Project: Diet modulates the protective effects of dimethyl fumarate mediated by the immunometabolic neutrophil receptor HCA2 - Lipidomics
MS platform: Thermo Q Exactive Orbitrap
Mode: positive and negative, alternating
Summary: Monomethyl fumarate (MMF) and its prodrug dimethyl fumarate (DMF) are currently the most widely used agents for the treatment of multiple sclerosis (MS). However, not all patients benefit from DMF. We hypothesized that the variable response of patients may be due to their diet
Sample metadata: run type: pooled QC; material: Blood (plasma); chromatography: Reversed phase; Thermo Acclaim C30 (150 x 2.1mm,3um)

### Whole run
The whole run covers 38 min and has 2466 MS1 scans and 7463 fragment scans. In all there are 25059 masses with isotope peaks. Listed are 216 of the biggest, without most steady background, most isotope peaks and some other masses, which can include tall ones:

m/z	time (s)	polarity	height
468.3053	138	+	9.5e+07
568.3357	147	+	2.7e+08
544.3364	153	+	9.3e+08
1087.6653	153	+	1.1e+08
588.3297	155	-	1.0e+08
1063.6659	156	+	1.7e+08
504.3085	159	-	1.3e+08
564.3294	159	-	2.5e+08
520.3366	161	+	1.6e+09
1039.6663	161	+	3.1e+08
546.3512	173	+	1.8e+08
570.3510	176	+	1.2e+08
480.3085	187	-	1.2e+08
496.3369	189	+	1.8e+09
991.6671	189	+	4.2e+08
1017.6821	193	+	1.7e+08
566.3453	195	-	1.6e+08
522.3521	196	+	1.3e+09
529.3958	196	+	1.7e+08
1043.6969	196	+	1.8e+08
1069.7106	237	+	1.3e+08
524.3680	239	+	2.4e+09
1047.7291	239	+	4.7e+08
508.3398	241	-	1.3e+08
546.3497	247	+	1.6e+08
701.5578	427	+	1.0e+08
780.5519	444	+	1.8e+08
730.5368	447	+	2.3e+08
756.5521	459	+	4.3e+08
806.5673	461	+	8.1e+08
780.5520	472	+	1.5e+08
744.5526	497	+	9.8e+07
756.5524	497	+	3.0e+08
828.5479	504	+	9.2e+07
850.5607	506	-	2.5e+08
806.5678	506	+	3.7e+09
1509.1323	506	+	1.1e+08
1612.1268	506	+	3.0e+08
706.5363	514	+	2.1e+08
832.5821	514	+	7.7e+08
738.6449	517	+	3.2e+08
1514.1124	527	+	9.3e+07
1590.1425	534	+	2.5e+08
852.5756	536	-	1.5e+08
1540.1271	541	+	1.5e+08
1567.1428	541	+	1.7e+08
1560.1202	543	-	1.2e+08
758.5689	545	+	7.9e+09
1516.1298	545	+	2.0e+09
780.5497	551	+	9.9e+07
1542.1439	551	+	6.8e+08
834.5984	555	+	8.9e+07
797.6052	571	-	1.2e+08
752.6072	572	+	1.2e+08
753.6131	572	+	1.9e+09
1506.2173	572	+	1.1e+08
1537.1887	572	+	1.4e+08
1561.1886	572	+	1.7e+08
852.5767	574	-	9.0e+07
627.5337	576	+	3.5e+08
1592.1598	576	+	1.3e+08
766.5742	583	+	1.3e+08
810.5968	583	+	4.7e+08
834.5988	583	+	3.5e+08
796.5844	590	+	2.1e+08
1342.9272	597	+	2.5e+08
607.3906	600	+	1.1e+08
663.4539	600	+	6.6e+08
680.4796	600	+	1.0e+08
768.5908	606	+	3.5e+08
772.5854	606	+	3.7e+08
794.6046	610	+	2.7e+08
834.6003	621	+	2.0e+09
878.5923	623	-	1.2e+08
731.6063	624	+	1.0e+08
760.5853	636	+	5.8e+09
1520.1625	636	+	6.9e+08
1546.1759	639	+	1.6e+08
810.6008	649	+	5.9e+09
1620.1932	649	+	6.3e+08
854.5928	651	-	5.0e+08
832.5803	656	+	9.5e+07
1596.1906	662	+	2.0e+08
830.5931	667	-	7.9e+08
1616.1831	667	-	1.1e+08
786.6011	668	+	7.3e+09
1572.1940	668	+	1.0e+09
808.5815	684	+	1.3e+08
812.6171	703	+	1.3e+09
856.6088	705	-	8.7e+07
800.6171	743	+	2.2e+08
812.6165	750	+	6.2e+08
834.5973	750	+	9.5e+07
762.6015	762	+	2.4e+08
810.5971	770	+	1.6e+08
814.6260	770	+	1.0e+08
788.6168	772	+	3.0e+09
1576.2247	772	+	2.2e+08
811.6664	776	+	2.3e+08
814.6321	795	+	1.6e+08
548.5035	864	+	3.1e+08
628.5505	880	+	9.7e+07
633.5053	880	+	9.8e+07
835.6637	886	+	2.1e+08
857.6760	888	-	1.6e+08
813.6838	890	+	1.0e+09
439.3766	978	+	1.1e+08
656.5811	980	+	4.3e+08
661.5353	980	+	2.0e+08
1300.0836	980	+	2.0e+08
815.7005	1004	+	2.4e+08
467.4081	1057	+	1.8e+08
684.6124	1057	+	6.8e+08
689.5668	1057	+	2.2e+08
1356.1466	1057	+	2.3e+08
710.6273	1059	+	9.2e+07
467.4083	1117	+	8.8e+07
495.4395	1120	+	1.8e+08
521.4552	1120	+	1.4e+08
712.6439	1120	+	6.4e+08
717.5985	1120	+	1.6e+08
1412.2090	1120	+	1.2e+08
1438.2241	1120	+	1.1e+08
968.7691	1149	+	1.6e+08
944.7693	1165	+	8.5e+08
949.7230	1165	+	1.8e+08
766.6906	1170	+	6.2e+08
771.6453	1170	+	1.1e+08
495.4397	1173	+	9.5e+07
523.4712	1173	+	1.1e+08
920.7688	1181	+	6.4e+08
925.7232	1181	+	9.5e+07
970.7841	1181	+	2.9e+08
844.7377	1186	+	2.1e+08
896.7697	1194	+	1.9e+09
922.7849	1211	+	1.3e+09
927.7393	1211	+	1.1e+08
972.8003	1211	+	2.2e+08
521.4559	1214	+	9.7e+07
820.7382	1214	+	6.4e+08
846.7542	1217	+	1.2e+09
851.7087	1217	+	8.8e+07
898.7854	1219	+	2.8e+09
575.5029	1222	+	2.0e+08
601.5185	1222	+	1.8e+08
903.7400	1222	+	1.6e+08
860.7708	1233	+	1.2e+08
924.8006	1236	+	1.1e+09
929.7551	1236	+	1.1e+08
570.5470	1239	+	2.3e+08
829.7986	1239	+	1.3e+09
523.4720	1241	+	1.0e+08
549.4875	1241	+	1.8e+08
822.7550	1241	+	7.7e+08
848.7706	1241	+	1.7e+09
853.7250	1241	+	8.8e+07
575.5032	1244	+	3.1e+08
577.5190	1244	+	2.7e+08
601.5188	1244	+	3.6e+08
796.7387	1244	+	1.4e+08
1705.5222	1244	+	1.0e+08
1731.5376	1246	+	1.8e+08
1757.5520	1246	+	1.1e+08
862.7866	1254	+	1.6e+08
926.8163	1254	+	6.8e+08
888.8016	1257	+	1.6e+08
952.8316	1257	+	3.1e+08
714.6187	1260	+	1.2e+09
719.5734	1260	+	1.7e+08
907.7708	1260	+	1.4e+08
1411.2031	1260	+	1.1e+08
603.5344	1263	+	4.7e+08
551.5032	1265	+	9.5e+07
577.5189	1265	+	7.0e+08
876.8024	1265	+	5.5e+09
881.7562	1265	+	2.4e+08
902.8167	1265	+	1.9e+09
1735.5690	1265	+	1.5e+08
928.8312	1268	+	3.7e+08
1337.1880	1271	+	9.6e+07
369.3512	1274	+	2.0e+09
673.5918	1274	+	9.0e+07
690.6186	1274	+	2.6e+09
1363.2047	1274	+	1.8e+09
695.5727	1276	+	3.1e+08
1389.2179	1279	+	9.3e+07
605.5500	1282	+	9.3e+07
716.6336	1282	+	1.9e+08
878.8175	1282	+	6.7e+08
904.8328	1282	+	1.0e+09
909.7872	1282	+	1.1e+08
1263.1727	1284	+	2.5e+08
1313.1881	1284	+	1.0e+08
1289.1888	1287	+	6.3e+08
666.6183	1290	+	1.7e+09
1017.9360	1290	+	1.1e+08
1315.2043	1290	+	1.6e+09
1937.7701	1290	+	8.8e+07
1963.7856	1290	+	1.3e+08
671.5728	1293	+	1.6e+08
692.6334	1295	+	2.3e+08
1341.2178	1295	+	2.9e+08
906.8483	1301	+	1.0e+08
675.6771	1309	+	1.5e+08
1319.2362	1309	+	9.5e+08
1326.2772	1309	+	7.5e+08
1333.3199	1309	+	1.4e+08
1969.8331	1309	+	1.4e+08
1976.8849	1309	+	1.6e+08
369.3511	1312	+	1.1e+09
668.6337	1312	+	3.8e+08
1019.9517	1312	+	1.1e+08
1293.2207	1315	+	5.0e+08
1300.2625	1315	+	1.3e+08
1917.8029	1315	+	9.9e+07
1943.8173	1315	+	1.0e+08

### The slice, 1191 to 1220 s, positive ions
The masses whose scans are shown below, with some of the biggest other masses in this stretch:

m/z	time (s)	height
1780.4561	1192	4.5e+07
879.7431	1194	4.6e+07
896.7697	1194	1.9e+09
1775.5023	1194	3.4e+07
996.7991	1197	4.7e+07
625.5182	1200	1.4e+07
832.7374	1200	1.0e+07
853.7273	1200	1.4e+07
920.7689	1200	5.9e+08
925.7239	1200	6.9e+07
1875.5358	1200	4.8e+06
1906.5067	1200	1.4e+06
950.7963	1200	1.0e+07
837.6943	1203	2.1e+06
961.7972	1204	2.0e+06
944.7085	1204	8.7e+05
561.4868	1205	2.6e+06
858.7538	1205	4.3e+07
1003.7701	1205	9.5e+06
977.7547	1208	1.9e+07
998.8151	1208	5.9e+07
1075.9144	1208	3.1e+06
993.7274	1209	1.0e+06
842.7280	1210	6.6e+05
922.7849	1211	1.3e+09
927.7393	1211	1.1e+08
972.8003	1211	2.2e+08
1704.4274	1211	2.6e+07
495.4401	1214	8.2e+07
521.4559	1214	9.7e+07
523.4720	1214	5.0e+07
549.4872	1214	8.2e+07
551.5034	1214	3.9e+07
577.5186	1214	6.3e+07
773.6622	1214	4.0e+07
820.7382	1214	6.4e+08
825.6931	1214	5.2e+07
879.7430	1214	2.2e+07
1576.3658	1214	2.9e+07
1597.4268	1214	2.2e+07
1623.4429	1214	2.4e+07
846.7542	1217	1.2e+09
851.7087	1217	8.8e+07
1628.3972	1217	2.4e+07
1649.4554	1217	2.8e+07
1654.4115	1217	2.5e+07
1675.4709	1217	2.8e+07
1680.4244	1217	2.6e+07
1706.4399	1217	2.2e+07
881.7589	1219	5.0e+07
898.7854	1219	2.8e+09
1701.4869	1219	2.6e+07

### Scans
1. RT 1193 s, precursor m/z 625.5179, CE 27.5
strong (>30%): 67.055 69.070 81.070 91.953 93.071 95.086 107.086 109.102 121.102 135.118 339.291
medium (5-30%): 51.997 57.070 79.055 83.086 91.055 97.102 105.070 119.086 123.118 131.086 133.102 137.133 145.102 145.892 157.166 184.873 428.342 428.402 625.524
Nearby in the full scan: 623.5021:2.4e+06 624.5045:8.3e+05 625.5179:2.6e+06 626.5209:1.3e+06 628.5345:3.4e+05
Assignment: Ion C41H69O4+, likely [M+H-H2O]+ of C41H70O5; structure open. Confidence 0.87. Class: Glycerolipids.
Annotated peaks:
  57.070 = C4H9+
  67.055 = C5H7+
  69.070 = C5H9+
  79.055 = C6H7+
  81.070 = C6H9+
  83.086 = C6H11+
  91.055 = C7H7+
  93.071 = C7H9+
  95.086 = C7H11+
  97.102 = C7H13+
  105.070 = C8H9+
  107.086 = C8H11+
  109.102 = C8H13+
  119.086 = C9H11+
  121.102 = C9H13+
  123.118 = C9H15+
  131.086 = C10H11+
  133.102 = C10H13+
  135.118 = C10H15+
  137.133 = C10H17+
  145.102 = C11H13+
  339.291 = C21H39O3+
  428.402 = C30H52O+•
  625.524 = C41H69O4+ precursor

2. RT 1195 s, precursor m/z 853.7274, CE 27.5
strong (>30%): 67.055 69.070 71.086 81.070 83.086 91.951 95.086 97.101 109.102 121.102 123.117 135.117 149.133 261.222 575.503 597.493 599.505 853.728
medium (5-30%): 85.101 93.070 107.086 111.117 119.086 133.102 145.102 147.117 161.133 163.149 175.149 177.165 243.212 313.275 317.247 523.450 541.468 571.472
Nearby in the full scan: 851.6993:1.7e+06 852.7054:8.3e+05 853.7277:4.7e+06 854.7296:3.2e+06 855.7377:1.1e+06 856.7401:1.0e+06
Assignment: Tentative composition C55H97O6+.
Annotated peaks:
  67.055 = C5H7+
  69.070 = C5H9+
  71.086 = C5H11+
  81.070 = C6H9+
  83.086 = C6H11+
  85.101 = C6H13+
  93.070 = C7H9+
  95.086 = C7H11+
  97.101 = C7H13+
  107.086 = C8H11+
  109.102 = C8H13+
  111.117 = C8H15+
  119.086 = C9H11+
  121.102 = C9H13+
  123.117 = C9H15+
  133.102 = C10H13+
  135.117 = C10H15+
  145.102 = C11H13+
  147.117 = C11H15+
  149.133 = C11H17+
  161.133 = C12H17+
  163.149 = C12H19+
  175.149 = C13H19+
  177.165 = C13H21+
  243.212 = C18H27+
  261.222 = C18H29O+
  313.275 = C19H37O3+
  317.247 = C21H33O2+
  523.450 = C36H59O2+
  571.472 = C37H63O4+
  575.503 = C37H67O4+
  597.493 = C39H65O4+
  599.505 = C39H67O4+
  853.728 = C55H97O6+ precursor

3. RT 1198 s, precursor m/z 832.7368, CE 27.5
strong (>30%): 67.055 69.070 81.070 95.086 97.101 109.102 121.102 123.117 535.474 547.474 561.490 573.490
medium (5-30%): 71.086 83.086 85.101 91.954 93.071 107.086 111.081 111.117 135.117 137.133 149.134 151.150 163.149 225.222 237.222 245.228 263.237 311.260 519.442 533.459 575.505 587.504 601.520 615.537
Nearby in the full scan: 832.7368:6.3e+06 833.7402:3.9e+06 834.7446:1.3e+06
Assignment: triacylglycerol; TG 49:3; C52H94O6; [M+NH4]+.
Annotated peaks:
  67.055 = C5H7+
  69.070 = C5H9+
  71.086 = C5H11+
  81.070 = C6H9+
  83.086 = C6H11+
  85.101 = C6H13+
  93.071 = C7H9+
  95.086 = C7H11+
  97.101 = C7H13+
  107.086 = C8H11+
  109.102 = C8H13+
  111.081 = C7H11O+
  111.117 = C8H15+
  121.102 = C9H13+
  123.117 = C9H15+
  135.117 = C10H15+
  137.133 = C10H17+
  149.134 = C11H17+
  151.150 = C11H19+
  163.149 = C12H19+
  225.222 = C15H29O+
  237.222 = C16H29O+
  245.228 = C18H29+
  263.237 = C18H31O+
  311.260 = C19H35O3+
  519.442 = C33H59O4+
  533.459 = C34H61O4+
  535.474 = C34H63O4+
  547.474 = C35H63O4+
  561.490 = C36H65O4+
  573.490 = C37H65O4+
  575.505 = C37H67O4+
  587.504 = C38H67O4+
  601.520 = C39H69O4+
  615.537 = C40H71O4+

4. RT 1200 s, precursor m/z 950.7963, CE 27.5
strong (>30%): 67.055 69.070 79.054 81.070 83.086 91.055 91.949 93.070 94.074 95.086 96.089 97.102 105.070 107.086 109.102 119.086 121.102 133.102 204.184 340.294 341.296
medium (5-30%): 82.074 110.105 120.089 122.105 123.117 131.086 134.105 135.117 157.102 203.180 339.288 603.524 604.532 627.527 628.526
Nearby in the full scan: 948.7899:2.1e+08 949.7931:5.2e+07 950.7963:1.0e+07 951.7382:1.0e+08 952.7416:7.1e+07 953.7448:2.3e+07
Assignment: Small ions: 157.102 C12H13+, 135.117 C10H15+, 133.102 C10H13+, 131.086 C10H11+, 123.117 C9H15+, 121.102 C9H13+, 119.086 C9H11+, 109.102 C8H13+, 107.086 C8H11+, 105.070 C8H9+, 97.102 C7H13+, 95.086 C7H11+, 93.070 C7H9+, 91.055 C7H7+, 83.086 C6H11+, 81.070 C6H9+, 79.054 C6H7+, 69.070 C5H9+, 67.055 C5H7+. No confident formula. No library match.

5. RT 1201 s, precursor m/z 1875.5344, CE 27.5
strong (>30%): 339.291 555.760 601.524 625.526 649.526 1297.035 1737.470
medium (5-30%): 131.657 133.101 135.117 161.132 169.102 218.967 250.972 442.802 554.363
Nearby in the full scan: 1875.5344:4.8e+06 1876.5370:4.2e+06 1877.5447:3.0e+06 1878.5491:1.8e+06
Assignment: Tentative composition C122H204NO12+. This ion alone may not settle the call. Some main peaks are unassigned, so the spectrum may be mixed.

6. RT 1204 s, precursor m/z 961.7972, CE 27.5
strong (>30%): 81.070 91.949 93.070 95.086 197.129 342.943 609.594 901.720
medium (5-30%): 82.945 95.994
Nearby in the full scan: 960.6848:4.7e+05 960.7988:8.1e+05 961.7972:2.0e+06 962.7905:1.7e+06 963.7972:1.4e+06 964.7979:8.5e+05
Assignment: Tentative composition C61H105N2O6+. This ion alone may not settle the call. Confidence 0.71.
Annotated peaks:
  81.070 = C6H9+
  93.070 = C7H9+
  95.086 = C7H11+
  197.129 = C10H17N2O2+
  901.720 = C58H95NO6+•

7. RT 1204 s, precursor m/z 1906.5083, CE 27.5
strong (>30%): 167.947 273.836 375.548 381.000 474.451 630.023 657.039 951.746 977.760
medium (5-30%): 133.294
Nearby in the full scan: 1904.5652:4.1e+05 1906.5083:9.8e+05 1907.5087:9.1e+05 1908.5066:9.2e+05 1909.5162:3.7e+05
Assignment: Tentative composition C126H201O12+. This ion alone may not settle the call. Some main peaks are unassigned, so the spectrum may be mixed.

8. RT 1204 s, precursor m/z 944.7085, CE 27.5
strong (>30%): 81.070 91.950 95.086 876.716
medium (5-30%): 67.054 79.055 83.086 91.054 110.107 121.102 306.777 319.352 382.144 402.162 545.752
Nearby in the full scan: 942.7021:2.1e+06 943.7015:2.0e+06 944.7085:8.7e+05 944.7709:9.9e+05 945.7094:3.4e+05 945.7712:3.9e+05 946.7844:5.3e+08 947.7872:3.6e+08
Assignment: Tentative composition C58H99KNO6+. This ion alone may not settle the call. Confidence 0.84. The spectrum may be mixed.
Annotated peaks:
  67.054 = C5H7+
  79.055 = C6H7+
  81.070 = C6H9+
  83.086 = C6H11+
  91.054 = C7H7+
  95.086 = C7H11+
  121.102 = C9H13+
  402.162 = C27H25KN+
  876.716 = C56H94NO6+ loss of C2H5K

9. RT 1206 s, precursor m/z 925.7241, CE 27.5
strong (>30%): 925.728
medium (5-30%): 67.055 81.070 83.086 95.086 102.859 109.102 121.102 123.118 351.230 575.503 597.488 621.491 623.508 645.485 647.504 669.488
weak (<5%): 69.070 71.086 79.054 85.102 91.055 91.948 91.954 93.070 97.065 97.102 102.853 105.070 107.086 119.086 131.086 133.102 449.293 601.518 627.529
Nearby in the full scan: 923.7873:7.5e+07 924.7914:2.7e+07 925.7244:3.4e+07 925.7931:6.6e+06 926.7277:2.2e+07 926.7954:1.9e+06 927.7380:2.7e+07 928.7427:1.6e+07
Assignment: Ion C59H98NaO6+, likely [M+Na]+ of C59H98O6; structure open. Confidence 0.93. Class: Glycerolipids.
Annotated peaks:
  67.055 = C5H7+
  69.070 = C5H9+
  71.086 = C5H11+
  79.054 = C6H7+
  81.070 = C6H9+
  83.086 = C6H11+
  85.102 = C6H13+
  91.055 = C7H7+
  93.070 = C7H9+
  95.086 = C7H11+
  97.065 = C6H9O+
  97.102 = C7H13+
  105.070 = C8H9+
  107.086 = C8H11+
  109.102 = C8H13+
  119.086 = C9H11+
  121.102 = C9H13+
  123.118 = C9H15+
  131.086 = C10H11+
  133.102 = C10H13+
  351.230 = C22H32NaO2+
  449.293 = C26H41O6+
  623.508 = C41H67O4+
  669.488 = C43H66NaO4+
  925.728 = C59H98NaO6+ precursor

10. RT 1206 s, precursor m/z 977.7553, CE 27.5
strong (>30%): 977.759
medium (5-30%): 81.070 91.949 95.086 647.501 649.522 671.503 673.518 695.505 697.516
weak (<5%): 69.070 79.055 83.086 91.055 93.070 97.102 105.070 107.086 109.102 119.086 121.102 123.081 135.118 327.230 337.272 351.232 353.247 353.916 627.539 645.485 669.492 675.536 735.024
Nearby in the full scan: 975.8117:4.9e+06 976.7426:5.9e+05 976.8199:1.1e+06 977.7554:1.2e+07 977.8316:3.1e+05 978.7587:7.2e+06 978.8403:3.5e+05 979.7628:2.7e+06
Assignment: Tentative composition C63H102NaO6+.
Annotated peaks:
  69.070 = C5H9+
  79.055 = C6H7+
  81.070 = C6H9+
  83.086 = C6H11+
  91.055 = C7H7+
  93.070 = C7H9+
  95.086 = C7H11+
  97.102 = C7H13+
  105.070 = C8H9+
  107.086 = C8H11+
  109.102 = C8H13+
  119.086 = C9H11+
  121.102 = C9H13+
  123.081 = C8H11O+
  135.118 = C10H15+
  327.230 = C20H32NaO2+
  337.272 = C19H38NaO3+
  627.539 = C41H71O4+
  977.759 = C63H102NaO6+ precursor

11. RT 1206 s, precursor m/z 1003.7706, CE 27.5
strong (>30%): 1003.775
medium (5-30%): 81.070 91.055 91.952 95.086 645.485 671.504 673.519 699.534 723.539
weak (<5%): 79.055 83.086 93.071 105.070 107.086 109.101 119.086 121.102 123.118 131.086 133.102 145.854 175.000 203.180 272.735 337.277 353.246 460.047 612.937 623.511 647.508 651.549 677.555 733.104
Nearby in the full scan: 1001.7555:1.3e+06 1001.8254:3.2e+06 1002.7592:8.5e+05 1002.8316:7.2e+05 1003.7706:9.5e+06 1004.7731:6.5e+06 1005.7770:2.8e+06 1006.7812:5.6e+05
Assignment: Tentative composition C65H104NaO6+. Confidence 0.68.
Annotated peaks:
  79.055 = C6H7+
  81.070 = C6H9+
  83.086 = C6H11+
  91.055 = C7H7+
  93.071 = C7H9+
  95.086 = C7H11+
  105.070 = C8H9+
  107.086 = C8H11+
  109.101 = C8H13+
  119.086 = C9H11+
  121.102 = C9H13+
  123.118 = C9H15+
  131.086 = C10H11+
  133.102 = C10H13+
  175.000 = C7H4NaO4+
  203.180 = C15H23+
  337.277 = C21H37O3+
  1003.775 = C65H104NaO6+ precursor

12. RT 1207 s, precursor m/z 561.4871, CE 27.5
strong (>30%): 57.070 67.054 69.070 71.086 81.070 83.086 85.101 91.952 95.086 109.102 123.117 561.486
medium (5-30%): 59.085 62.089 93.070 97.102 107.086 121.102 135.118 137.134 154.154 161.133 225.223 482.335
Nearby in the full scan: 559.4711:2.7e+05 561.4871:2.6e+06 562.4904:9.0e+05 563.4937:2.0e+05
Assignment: Composition C36H65O4+; not identified further. A better scan would help confirm this. Confidence 0.97.
Annotated peaks:
  57.070 = C4H9+
  59.085 = C4H11+
  67.054 = C5H7+
  69.070 = C5H9+
  71.086 = C5H11+
  81.070 = C6H9+
  83.086 = C6H11+
  85.101 = C6H13+
  93.070 = C7H9+
  95.086 = C7H11+
  97.102 = C7H13+
  107.086 = C8H11+
  109.102 = C8H13+
  121.102 = C9H13+
  123.117 = C9H15+
  135.118 = C10H15+
  137.134 = C10H17+
  161.133 = C12H17+
  225.223 = C15H29O+
  561.486 = C36H65O4+ precursor

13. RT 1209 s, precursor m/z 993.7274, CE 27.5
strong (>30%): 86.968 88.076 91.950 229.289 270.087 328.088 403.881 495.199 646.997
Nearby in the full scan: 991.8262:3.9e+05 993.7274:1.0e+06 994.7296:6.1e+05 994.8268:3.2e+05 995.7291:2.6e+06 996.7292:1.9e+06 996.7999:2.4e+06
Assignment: Composition C63H102KO6+; not identified further. This ion alone may not settle the call. Some main peaks are unassigned, so the spectrum may be mixed.

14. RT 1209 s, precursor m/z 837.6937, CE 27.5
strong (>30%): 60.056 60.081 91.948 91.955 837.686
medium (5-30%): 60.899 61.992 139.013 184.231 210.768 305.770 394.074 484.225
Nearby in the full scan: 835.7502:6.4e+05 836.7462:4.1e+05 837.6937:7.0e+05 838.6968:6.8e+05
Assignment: Elutes with scan 3, and together they fit one molecule, C52H94O6, as [M+NH4]+ there and [M+Na]+ here. Going by this scan only: Small ions: 139.013 C5H3N2O3+, 60.081 C3H10N+. No confident formula. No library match.

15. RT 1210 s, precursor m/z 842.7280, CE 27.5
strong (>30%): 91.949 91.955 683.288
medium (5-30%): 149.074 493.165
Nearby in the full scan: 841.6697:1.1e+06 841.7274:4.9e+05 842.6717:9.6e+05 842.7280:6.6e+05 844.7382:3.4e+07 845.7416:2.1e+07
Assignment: Tentative composition C54H97O6+. What was isolated is the M+1 isotope of that ion. The spectrum may be mixed.

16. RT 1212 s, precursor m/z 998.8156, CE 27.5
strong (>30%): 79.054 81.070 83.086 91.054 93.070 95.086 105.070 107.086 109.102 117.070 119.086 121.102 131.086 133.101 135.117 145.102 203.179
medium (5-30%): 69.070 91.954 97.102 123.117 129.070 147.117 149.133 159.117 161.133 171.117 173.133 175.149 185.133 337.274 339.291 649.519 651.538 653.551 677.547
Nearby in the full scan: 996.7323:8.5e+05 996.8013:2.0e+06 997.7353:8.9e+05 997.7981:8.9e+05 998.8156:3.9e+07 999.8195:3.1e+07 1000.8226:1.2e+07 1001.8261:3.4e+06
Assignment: Level 3: TG 62:11 | C65H104O6 | [M+NH4]+.
Annotated peaks:
  69.070 = C5H9+
  79.054 = C6H7+
  81.070 = C6H9+
  83.086 = C6H11+
  91.054 = C7H7+
  93.070 = C7H9+
  95.086 = C7H11+
  97.102 = C7H13+
  105.070 = C8H9+
  107.086 = C8H11+
  109.102 = C8H13+
  117.070 = C9H9+
  119.086 = C9H11+
  121.102 = C9H13+
  123.117 = C9H15+
  129.070 = C10H9+
  131.086 = C10H11+
  133.101 = C10H13+
  135.117 = C10H15+
  145.102 = C11H13+
  147.117 = C11H15+
  149.133 = C11H17+
  159.117 = C12H15+
  161.133 = C12H17+
  171.117 = C13H15+
  173.133 = C13H17+
  175.149 = C13H19+
  185.133 = C14H17+
  203.179 = C15H23+
  337.274 = C21H37O3+
  339.291 = C21H39O3+
  649.519 = C43H69O4+
  651.538 = C43H71O4+
  653.551 = C43H73O4+

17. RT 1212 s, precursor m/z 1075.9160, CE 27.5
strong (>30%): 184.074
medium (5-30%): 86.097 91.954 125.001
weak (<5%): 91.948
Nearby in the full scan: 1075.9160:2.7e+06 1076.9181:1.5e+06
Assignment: Tentatively CCCCCC=CCC=CCCCCCCCCCCCC(=O)NC(COP(=O)([O-])OCC[N+](C)(C)C)C(C=CCCCCCCCCCCCCC)OC(=O)CCCCCCCCCC=CCCCCCCCC or a related isomer (C65H123N2O7P, [M+H]+). Confidence 0.51.
Annotated peaks:
  86.097 = C5H12N+
  125.001 = C2H6O4P+
  184.074 = C5H15NO4P+

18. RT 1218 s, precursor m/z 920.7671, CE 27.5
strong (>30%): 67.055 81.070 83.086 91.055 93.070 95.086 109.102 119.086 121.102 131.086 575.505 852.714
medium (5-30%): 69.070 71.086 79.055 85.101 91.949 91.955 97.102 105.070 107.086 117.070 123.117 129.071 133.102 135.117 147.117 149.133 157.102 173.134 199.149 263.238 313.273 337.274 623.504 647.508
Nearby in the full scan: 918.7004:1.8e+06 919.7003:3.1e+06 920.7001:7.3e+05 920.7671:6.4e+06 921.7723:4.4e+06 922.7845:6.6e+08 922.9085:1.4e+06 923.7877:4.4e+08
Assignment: Appears at about the same time as scan 9, and together they fit one molecule, C59H98O6, as [M+Na]+ there and [M+NH4]+ here. So this ion is probably C59H102NO6+.
Annotated peaks:
  67.055 = C5H7+
  69.070 = C5H9+
  71.086 = C5H11+
  79.055 = C6H7+
  81.070 = C6H9+
  83.086 = C6H11+
  85.101 = C6H13+
  91.055 = C7H7+
  93.070 = C7H9+
  95.086 = C7H11+
  97.102 = C7H13+
  105.070 = C8H9+
  107.086 = C8H11+
  109.102 = C8H13+
  117.070 = C9H9+
  119.086 = C9H11+
  121.102 = C9H13+
  123.117 = C9H15+
  129.071 = C10H9+
  131.086 = C10H11+
  133.102 = C10H13+
  135.117 = C10H15+
  147.117 = C11H15+
  149.133 = C11H17+
  157.102 = C12H13+
  173.134 = C13H17+
  199.149 = C15H19+
  263.238 = C18H31O+
  313.273 = C19H37O3+
  337.274 = C21H37O3+
  575.505 = C37H67O4+
  623.504 = C41H67O4+
  647.508 = C43H67O4+
  852.714 = C54H94NO6+ loss of C5H8

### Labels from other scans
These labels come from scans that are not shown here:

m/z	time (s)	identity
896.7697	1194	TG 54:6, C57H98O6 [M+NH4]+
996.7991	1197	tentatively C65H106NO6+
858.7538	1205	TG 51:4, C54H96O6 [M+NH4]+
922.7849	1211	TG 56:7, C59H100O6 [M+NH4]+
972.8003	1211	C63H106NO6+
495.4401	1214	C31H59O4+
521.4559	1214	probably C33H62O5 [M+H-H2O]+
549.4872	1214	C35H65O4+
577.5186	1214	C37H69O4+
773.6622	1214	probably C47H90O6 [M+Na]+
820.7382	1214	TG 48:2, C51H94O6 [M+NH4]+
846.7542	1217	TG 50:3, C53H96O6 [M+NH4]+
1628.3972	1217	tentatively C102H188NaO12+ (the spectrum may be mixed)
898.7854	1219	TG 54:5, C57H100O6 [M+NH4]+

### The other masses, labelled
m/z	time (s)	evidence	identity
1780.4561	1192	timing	probably [2M+Na]+ of the molecule that gives 896.7697 (TG 54:6)
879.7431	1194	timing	probably [M+H]+ of the molecule that gives 896.7697 (TG 54:6)
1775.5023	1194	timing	probably [2M+NH4]+ of the molecule that gives 896.7697 (TG 54:6)
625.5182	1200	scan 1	probably C41H70O5 [M+H-H2O]+
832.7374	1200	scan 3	TG 49:3, C52H94O6 [M+NH4]+
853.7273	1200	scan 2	tentatively C55H97O6+
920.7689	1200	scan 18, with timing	probably [M+NH4]+ of the molecule that gives 925.7239 (C59H98O6)
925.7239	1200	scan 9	probably C59H98O6 [M+Na]+
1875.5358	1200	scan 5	tentatively C122H204NO12+ (the spectrum may be mixed)
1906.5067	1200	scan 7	tentatively C126H201O12+ (the spectrum may be mixed)
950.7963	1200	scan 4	unlabelled
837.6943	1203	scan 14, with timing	probably [M+Na]+ of the molecule that gives 832.7374 (TG 49:3)
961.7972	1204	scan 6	tentatively C61H105N2O6+
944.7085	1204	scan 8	tentatively C58H99KNO6+ (the spectrum may be mixed)
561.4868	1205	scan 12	probably C36H65O4+
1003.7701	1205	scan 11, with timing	probably [M+Na]+ of the molecule that gives 998.8151 (TG 62:11)
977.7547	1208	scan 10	tentatively C63H102NaO6+
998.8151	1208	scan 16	TG 62:11, C65H104O6 [M+NH4]+
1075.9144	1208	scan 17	tentatively CCCCCC=CCC=CCCCCCCCCCCCC(=O)NC(COP(=O)([O-])OCC[N+](C)(C)C)C(C=CCCCCCCCCCCCCC)OC(=O)CCCCCCCCCC=CCCCCCCCC or an isomer, C65H123N2O7P [M+H]+
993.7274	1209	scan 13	probably C63H102KO6+ (the spectrum may be mixed)
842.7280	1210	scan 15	perhaps an isotope peak of C54H97O6+
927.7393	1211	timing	probably [M+Na]+ of the molecule that gives 922.7849 (TG 56:7)
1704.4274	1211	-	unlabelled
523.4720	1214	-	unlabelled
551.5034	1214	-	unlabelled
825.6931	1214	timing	probably [M+Na]+ of the molecule that gives 820.7382 (TG 48:2)
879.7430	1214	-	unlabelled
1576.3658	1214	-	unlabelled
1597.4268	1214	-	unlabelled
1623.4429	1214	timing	probably [2M+NH4]+ of the molecule that gives 820.7382 (TG 48:2)
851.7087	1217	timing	probably [M+Na]+ of the molecule that gives 846.7542 (TG 50:3)
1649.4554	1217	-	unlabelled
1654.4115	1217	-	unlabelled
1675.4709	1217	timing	probably [2M+NH4]+ of the molecule that gives 846.7542 (TG 50:3)
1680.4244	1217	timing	probably [2M+Na]+ of the molecule that gives 846.7542 (TG 50:3)
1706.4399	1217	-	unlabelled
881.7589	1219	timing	probably [M+H]+ of the molecule that gives 898.7854 (TG 54:5)
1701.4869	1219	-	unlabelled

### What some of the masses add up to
- At 1194 s, 4 masses probably come from one molecule, TG 54:6 (C57H98O6): 896.7697 [M+NH4]+, 879.7431 [M+H]+, 1780.4561 [2M+Na]+ and 1775.5023 [2M+NH4]+.
- At 1200 s, 2 masses probably come from one molecule, TG 49:3 (C52H94O6): 832.7374 [M+NH4]+ and 837.6943 [M+Na]+.
- At 1200 s, 2 masses probably come from one molecule, C59H98O6: 925.7239 [M+Na]+ and 920.7689 [M+NH4]+.
- At 1208 s, 2 masses probably come from one molecule, TG 62:11 (C65H104O6): 998.8151 [M+NH4]+ and 1003.7701 [M+Na]+.
- At 1211 s, 2 masses probably come from one molecule, TG 56:7 (C59H100O6): 922.7849 [M+NH4]+ and 927.7393 [M+Na]+.
- At 1214 s, 3 masses probably come from one molecule, TG 48:2 (C51H94O6): 820.7382 [M+NH4]+, 825.6931 [M+Na]+ and 1623.4429 [2M+NH4]+.
- At 1217 s, 4 masses probably come from one molecule, TG 50:3 (C53H96O6): 846.7542 [M+NH4]+, 851.7087 [M+Na]+, 1680.4244 [2M+Na]+ and 1675.4709 [2M+NH4]+.
- At 1219 s, 2 masses probably come from one molecule, TG 54:5 (C57H100O6): 898.7854 [M+NH4]+ and 881.7589 [M+H]+.